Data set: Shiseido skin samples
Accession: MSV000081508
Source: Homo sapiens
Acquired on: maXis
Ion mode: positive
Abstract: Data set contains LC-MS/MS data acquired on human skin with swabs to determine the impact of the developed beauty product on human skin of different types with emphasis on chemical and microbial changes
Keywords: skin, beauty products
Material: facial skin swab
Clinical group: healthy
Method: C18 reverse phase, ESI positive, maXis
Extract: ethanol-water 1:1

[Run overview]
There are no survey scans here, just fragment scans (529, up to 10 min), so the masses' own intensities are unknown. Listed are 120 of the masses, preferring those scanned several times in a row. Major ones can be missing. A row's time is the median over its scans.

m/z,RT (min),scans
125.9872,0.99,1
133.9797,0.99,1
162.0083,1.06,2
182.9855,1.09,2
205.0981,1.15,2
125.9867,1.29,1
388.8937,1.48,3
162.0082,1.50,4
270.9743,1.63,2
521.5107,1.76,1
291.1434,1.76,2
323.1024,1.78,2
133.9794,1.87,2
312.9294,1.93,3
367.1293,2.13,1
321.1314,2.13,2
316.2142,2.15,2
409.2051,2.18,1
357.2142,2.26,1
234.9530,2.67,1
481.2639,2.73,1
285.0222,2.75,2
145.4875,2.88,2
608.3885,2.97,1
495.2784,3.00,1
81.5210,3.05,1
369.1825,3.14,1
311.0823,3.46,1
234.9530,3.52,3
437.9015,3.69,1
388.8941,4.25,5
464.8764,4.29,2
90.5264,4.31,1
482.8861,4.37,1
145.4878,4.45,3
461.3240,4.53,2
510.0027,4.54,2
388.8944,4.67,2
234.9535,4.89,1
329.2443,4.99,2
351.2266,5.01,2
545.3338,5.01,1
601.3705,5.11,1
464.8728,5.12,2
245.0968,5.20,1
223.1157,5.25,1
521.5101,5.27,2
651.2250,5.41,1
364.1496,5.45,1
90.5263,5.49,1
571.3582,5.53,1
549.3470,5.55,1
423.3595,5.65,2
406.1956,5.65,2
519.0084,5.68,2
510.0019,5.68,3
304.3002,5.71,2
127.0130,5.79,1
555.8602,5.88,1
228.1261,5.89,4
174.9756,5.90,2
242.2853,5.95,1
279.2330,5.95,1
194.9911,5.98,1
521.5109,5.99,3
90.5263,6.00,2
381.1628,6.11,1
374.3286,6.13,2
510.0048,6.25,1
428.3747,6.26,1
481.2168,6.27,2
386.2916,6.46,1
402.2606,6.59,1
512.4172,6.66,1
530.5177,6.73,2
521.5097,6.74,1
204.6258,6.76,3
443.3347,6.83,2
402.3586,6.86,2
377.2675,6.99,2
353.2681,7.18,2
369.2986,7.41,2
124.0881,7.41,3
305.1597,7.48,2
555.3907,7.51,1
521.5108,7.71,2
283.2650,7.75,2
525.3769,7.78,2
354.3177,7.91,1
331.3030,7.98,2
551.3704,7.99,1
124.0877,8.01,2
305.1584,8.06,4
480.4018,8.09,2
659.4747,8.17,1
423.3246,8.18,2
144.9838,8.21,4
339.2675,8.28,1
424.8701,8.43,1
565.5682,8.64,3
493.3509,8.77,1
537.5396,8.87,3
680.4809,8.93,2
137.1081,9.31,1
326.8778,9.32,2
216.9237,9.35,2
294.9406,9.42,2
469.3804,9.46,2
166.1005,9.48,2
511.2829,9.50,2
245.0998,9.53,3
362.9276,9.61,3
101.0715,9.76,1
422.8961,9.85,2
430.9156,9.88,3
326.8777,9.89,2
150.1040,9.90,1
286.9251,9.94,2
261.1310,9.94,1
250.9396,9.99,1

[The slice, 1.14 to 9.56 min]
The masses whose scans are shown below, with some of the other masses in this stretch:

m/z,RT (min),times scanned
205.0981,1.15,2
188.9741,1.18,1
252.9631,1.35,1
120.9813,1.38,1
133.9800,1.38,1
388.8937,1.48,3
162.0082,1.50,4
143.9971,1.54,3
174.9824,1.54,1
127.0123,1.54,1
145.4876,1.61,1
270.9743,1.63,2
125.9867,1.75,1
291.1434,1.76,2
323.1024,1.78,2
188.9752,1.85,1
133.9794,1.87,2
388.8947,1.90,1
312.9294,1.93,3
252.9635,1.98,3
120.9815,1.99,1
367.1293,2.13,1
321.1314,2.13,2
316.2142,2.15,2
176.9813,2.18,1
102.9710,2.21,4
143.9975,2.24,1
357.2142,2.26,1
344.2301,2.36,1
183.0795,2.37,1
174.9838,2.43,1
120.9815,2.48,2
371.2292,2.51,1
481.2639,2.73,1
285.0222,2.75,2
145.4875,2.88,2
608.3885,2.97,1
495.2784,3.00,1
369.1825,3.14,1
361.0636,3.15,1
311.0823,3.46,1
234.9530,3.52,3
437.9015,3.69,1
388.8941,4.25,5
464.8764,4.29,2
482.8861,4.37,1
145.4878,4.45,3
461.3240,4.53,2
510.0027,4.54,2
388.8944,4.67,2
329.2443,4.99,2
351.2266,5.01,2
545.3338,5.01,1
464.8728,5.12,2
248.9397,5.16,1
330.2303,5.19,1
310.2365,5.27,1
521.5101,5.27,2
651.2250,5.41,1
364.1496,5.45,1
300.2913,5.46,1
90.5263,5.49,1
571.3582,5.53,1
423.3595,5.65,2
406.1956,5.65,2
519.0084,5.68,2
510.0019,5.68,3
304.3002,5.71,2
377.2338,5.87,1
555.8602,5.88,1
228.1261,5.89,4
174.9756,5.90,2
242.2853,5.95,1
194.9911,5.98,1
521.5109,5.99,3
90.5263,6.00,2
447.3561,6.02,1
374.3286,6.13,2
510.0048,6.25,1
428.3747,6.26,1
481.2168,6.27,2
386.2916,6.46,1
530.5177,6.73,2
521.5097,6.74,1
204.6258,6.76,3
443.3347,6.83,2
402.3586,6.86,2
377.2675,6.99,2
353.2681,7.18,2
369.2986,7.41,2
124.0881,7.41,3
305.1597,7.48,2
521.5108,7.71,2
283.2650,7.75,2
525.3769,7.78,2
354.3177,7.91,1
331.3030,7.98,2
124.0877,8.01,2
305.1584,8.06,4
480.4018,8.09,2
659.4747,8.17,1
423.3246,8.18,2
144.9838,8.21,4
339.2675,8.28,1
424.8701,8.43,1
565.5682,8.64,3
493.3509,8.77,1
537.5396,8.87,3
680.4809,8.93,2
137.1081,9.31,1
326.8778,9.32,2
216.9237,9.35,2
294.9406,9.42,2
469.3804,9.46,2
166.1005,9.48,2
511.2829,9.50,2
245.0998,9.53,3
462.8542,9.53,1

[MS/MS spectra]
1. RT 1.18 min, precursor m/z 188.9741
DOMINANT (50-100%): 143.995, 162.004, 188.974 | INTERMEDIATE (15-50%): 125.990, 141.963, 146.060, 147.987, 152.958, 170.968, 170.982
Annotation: Reads as inorganic or metal-containing ion. This scan alone may not settle the call. Confidence 0.76.

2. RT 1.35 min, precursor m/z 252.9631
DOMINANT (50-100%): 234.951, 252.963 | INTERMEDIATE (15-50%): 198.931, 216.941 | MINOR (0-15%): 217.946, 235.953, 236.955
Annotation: Reads as inorganic or metal-containing ion. Confidence 0.80.

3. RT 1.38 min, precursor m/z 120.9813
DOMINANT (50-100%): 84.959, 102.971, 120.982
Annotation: Reads as inorganic or metal-containing ion. This scan alone may not settle the call. Confidence 0.76.

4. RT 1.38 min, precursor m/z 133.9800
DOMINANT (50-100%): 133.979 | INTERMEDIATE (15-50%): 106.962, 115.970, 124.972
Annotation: Reads as inorganic or metal-containing ion. This scan alone may not settle the call. Confidence 0.74.

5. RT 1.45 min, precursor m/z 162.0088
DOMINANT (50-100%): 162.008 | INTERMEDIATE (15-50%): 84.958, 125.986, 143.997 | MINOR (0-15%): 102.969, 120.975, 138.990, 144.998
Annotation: Reads as inorganic or metal-containing ion. Confidence 0.80.

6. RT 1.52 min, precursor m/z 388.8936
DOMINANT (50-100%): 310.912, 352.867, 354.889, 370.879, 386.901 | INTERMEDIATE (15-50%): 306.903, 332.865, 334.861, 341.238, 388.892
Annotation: Neutral losses: 3 H2O to 334.861.

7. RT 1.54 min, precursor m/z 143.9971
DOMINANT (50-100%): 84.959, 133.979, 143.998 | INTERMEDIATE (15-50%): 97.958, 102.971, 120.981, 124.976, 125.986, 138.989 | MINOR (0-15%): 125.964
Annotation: Reads as inorganic or metal-containing ion. Confidence 0.80.

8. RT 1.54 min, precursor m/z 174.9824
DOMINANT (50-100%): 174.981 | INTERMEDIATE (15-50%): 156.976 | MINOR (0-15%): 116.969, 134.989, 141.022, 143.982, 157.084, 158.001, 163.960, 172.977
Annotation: Reads as inorganic or metal-containing ion. This scan alone may not settle the call. Confidence 0.78.

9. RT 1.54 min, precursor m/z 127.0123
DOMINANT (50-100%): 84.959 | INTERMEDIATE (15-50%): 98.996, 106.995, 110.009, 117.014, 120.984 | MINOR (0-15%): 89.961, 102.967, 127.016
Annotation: Reads as inorganic or metal-containing ion. This scan alone may not settle the call. Confidence 0.70.

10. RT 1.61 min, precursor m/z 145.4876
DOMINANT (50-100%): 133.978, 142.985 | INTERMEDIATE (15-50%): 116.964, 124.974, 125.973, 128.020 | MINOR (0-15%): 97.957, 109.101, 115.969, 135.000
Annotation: Reads as inorganic or metal-containing ion. Confidence 0.80.

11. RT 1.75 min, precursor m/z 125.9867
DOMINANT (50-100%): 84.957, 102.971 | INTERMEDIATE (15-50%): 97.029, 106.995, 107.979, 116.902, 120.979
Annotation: Reads as inorganic or metal-containing ion. This scan alone may not settle the call. Confidence 0.62.

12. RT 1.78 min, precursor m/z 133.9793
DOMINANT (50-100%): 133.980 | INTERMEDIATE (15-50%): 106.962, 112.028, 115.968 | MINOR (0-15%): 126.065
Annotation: Reads as inorganic or metal-containing ion. This scan alone may not settle the call. Confidence 0.78.

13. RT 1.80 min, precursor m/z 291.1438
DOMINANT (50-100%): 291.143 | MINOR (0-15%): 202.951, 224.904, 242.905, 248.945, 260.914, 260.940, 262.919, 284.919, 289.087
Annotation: Best ion formula, uncertain: C11H24NaO7+. Another ion of the same compound would help confirm this.

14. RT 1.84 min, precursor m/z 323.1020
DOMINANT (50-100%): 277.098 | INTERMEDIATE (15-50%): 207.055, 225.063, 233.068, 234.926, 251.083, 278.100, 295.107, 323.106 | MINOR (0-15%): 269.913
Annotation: Neutral losses: CO to 295.107, CH2O2 to 277.098. Tentative formulas, best first: C18H15N2O4+ 0.61. Top candidate: [M+H]+ of C18H14N2O4.

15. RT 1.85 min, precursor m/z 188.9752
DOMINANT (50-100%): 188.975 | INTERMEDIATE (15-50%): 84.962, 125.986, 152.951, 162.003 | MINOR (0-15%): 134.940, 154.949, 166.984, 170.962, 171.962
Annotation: Reads as inorganic or metal-containing ion. Confidence 0.80.

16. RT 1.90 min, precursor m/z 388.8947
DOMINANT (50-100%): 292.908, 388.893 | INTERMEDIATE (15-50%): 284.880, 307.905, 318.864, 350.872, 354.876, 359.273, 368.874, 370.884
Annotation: Neutral losses: H2O to 370.884.

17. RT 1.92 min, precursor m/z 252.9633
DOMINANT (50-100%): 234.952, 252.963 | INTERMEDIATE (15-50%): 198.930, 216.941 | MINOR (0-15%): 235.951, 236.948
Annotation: Reads as inorganic or metal-containing ion. Confidence 0.80.

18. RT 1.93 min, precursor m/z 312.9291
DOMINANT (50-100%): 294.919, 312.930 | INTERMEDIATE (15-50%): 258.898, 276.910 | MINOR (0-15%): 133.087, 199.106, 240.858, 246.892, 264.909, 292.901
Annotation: Reads as inorganic or metal-containing ion. This scan alone may not settle the call. Confidence 0.64.

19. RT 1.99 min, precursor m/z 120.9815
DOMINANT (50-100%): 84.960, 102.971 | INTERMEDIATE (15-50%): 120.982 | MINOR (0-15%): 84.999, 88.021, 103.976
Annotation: Reads as inorganic or metal-containing ion. This scan alone may not settle the call. Confidence 0.74.

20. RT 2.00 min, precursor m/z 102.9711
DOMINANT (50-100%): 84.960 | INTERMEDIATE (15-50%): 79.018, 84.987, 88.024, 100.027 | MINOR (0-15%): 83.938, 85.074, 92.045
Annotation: Reads as inorganic or metal-containing ion. This scan alone may not settle the call. Confidence 0.77.

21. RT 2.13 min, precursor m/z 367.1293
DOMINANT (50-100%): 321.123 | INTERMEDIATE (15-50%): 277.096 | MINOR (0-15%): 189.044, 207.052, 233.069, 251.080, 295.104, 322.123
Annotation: Neutral losses: CH2O2 to 321.123. Tentative formulas, best first: C18H18F3N2O3+ 0.09.

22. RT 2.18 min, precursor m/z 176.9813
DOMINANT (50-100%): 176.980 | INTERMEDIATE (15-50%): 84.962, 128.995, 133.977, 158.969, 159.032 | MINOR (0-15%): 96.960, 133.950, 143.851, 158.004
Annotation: Neutral losses: H2O to 158.969, HNCO to 133.977.

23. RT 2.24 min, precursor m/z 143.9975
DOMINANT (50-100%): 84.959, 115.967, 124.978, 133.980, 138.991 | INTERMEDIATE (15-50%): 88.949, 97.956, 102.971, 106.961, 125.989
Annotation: Reads as inorganic or metal-containing ion. Confidence 0.80.

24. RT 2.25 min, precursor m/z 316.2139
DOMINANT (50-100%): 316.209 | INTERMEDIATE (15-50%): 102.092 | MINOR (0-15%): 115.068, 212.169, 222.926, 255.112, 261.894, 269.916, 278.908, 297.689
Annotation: Best ion formula, uncertain: C16H30NO5+. This scan alone may not settle the call.

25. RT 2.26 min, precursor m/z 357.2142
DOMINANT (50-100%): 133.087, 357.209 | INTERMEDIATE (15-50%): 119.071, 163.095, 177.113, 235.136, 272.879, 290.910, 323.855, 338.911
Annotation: Best ion formula, uncertain: C15H33O9+. This scan alone may not settle the call. Some main peaks are unassigned, so the spectrum may be mixed.

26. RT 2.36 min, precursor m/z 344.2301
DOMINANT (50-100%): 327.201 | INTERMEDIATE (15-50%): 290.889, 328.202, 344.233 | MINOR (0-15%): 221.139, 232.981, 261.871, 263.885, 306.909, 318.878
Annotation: Neutral losses: NH3 to 327.201. Ion formula C14H34NO8+; adduct and structure open. This scan alone may not settle the call.

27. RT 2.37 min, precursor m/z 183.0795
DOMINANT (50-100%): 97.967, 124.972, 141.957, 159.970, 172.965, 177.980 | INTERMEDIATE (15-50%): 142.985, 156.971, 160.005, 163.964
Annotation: Reads as inorganic or metal-containing ion. This scan alone may not settle the call. Confidence 0.76.

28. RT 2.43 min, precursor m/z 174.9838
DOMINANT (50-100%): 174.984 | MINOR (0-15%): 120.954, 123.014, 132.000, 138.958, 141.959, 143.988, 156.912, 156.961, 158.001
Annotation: Reads as inorganic or metal-containing ion. This scan alone may not settle the call. Confidence 0.72.

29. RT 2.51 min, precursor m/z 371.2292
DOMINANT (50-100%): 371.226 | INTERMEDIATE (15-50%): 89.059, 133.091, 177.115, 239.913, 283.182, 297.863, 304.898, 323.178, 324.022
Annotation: Best ion formula, uncertain: C16H35O9+. This scan alone may not settle the call. Some main peaks are unassigned, so the spectrum may be mixed.

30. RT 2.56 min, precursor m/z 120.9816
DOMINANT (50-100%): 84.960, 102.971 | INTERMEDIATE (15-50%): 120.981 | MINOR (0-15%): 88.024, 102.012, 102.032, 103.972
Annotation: Reads as inorganic or metal-containing ion. This scan alone may not settle the call. Confidence 0.69.

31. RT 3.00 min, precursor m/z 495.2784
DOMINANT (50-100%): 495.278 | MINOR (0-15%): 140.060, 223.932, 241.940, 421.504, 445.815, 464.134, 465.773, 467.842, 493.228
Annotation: Best ion formula, uncertain: C21H44NaO11+. Another ion of the same compound would help confirm this.

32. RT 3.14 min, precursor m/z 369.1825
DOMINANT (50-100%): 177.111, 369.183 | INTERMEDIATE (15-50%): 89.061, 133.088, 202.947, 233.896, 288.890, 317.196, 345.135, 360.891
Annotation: Best ion formula, uncertain: C21H25N2O4+. Some main peaks are unassigned, so the spectrum may be mixed.

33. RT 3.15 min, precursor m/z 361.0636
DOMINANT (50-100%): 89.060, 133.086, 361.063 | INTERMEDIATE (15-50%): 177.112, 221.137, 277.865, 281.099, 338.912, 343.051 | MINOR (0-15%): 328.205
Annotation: Neutral losses: H2O to 343.051, HPO3 to 281.099.

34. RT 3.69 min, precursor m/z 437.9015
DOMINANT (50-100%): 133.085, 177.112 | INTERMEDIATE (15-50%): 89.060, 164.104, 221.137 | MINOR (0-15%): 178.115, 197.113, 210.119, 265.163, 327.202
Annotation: Not annotated.

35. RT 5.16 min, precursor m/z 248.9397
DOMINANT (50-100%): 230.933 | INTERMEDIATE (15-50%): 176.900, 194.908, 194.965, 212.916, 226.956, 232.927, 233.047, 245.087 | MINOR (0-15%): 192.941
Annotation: Neutral losses: 3 H2O to 194.908. Tentative formulas, best first: C7H7BrClN2O+ 0.37.

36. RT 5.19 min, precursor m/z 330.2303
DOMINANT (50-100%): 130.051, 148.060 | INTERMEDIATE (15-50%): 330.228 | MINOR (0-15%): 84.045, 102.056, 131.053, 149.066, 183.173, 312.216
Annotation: Fragments: 148.060 C5H10NO4+, 130.051 C5H8NO3+, 102.056 C4H8NO2+. Neutral formula C17H31NO5 ([M+H]+); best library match glutamate dodecanoic acid, SMILES C(CCCC)CCCCCCC(=O)NC(CCC(=O)O)C(=O)O. The spectrum does not place double bonds or branches.

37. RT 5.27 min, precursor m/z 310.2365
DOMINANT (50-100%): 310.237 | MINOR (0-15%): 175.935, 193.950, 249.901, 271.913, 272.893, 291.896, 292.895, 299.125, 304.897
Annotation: Ion formula C16H33NNaO3+; adduct and structure open. Another ion of the same compound would help confirm this.

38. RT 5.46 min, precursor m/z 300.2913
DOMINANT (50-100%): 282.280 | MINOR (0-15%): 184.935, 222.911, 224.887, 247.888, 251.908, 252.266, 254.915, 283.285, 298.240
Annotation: Ion C18H38NO2+, likely [M+H]+ of C18H37NO2; structure open. Confidence 0.91.

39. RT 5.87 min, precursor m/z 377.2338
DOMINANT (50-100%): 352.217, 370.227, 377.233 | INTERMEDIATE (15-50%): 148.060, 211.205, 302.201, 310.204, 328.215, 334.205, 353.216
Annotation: Neutral losses: C2H5NO2 to 302.201.

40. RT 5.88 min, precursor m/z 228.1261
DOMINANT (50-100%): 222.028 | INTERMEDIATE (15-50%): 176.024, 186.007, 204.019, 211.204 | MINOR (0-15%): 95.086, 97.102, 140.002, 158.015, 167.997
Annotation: Unknown.

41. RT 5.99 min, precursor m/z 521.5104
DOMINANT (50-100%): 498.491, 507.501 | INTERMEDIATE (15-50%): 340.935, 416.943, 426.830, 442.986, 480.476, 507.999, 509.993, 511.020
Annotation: No annotation.

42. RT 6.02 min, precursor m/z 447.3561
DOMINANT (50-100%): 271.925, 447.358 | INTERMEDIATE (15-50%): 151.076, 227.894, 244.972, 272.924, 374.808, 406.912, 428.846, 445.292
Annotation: Ion formula C25H48N2NaO3+; adduct and structure open. Another ion of the same compound would help confirm this. Some main peaks are unassigned, so the spectrum may be mixed.

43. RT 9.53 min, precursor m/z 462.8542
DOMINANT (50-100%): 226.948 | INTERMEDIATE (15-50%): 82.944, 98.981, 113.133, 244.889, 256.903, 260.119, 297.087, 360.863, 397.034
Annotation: Reads as inorganic or metal-containing ion. This scan alone may not settle the call. Confidence 0.57.

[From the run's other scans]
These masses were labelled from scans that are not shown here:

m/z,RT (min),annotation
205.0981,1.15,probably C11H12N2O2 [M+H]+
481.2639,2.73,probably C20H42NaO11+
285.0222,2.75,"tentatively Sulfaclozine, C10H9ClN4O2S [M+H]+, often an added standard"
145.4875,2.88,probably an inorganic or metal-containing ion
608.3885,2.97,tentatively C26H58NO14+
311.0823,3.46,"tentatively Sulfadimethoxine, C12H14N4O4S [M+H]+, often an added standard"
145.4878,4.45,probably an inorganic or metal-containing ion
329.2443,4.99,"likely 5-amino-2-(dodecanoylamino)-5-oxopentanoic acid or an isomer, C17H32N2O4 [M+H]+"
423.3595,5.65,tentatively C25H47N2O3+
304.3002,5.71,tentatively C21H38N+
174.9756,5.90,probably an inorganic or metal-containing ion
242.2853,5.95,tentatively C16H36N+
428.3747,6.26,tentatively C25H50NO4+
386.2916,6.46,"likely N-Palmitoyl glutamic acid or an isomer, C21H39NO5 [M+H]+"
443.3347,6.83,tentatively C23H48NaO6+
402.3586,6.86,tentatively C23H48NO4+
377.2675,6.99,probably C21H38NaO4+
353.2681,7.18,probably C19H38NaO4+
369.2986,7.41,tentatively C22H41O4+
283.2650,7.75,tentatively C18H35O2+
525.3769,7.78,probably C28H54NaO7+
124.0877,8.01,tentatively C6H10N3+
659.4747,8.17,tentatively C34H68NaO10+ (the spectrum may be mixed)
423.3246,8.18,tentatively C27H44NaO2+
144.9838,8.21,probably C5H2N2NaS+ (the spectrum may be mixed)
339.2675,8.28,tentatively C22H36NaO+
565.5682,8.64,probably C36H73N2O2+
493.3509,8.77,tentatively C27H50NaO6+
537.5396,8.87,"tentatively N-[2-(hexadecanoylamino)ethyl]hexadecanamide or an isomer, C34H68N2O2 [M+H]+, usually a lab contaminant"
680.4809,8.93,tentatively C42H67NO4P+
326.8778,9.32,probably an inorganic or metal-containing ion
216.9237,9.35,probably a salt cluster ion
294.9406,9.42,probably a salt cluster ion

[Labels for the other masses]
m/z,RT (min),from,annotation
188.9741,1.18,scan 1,probably an inorganic or metal-containing ion
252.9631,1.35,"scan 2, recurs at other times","probably an inorganic or metal-containing ion (perhaps background, or a peak's tail)"
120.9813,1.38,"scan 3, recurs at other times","probably an inorganic or metal-containing ion (perhaps background, or a peak's tail)"
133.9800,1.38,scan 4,probably an inorganic or metal-containing ion
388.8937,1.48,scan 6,unlabelled
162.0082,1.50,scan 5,probably an inorganic or metal-containing ion
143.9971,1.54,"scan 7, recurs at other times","probably an inorganic or metal-containing ion (perhaps background, or a peak's tail)"
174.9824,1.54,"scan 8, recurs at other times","probably an inorganic or metal-containing ion (perhaps background, or a peak's tail)"
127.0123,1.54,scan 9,probably an inorganic or metal-containing ion
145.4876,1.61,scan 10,probably an inorganic or metal-containing ion
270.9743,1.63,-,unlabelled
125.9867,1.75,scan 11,probably an inorganic or metal-containing ion
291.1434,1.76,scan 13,tentatively C11H24NaO7+
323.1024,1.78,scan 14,unlabelled
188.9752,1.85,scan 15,probably an inorganic or metal-containing ion
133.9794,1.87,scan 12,probably an inorganic or metal-containing ion
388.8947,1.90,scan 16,unlabelled
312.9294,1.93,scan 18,probably an inorganic or metal-containing ion
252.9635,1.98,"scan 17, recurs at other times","probably an inorganic or metal-containing ion (perhaps background, or a peak's tail)"
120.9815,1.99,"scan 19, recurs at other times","probably an inorganic or metal-containing ion (perhaps background, or a peak's tail)"
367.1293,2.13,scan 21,unlabelled
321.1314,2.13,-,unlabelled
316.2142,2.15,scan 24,tentatively C16H30NO5+
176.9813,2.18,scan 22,unlabelled
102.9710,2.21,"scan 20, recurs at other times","probably an inorganic or metal-containing ion (perhaps background, or a peak's tail)"
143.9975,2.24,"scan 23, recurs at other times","probably an inorganic or metal-containing ion (perhaps background, or a peak's tail)"
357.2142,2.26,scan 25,tentatively C15H33O9+ (the spectrum may be mixed)
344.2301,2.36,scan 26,probably C14H34NO8+
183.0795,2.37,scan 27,probably an inorganic or metal-containing ion
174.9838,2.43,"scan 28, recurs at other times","probably an inorganic or metal-containing ion (perhaps background, or a peak's tail)"
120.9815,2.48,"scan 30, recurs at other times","probably an inorganic or metal-containing ion (perhaps background, or a peak's tail)"
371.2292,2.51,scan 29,tentatively C16H35O9+ (the spectrum may be mixed)
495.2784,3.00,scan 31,tentatively C21H44NaO11+
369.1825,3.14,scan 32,tentatively C21H25N2O4+ (the spectrum may be mixed)
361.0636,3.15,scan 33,unlabelled
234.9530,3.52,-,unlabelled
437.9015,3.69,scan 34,unlabelled
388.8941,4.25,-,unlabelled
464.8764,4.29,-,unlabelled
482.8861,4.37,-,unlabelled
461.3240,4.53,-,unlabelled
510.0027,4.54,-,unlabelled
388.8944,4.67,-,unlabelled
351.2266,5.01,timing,probably [M+Na]+ of the molecule that gives 329.2443 (C17H32N2O4)
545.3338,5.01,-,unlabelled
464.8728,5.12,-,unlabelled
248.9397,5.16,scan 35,unlabelled
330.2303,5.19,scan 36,"putatively glutamate dodecanoic acid or an isomer, C17H31NO5 [M+H]+"
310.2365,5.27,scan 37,probably C16H33NNaO3+
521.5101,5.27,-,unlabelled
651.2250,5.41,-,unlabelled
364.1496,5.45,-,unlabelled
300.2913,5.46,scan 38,probably C18H37NO2 [M+H]+
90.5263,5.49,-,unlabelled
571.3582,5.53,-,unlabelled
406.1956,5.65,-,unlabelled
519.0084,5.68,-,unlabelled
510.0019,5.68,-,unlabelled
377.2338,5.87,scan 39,unlabelled
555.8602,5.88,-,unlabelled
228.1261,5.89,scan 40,unlabelled
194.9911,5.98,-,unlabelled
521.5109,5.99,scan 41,unlabelled
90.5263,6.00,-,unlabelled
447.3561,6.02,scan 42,probably C25H48N2NaO3+ (the spectrum may be mixed)
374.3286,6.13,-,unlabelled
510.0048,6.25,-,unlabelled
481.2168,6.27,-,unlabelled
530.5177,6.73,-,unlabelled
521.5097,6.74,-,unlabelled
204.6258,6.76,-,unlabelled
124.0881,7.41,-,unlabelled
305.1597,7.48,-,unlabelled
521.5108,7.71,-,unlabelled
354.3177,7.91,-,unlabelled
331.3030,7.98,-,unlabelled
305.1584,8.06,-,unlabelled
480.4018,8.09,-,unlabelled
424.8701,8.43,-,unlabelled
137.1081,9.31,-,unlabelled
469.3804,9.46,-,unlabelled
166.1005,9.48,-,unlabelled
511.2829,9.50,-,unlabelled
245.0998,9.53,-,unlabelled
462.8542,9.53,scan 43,probably an inorganic or metal-containing ion

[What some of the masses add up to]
- At 4.99 min, 2 masses probably come from one molecule, likely 5-amino-2-(dodecanoylamino)-5-oxopentanoic acid or an isomer (C17H32N2O4): 329.2443 [M+H]+ and 351.2266 [M+Na]+.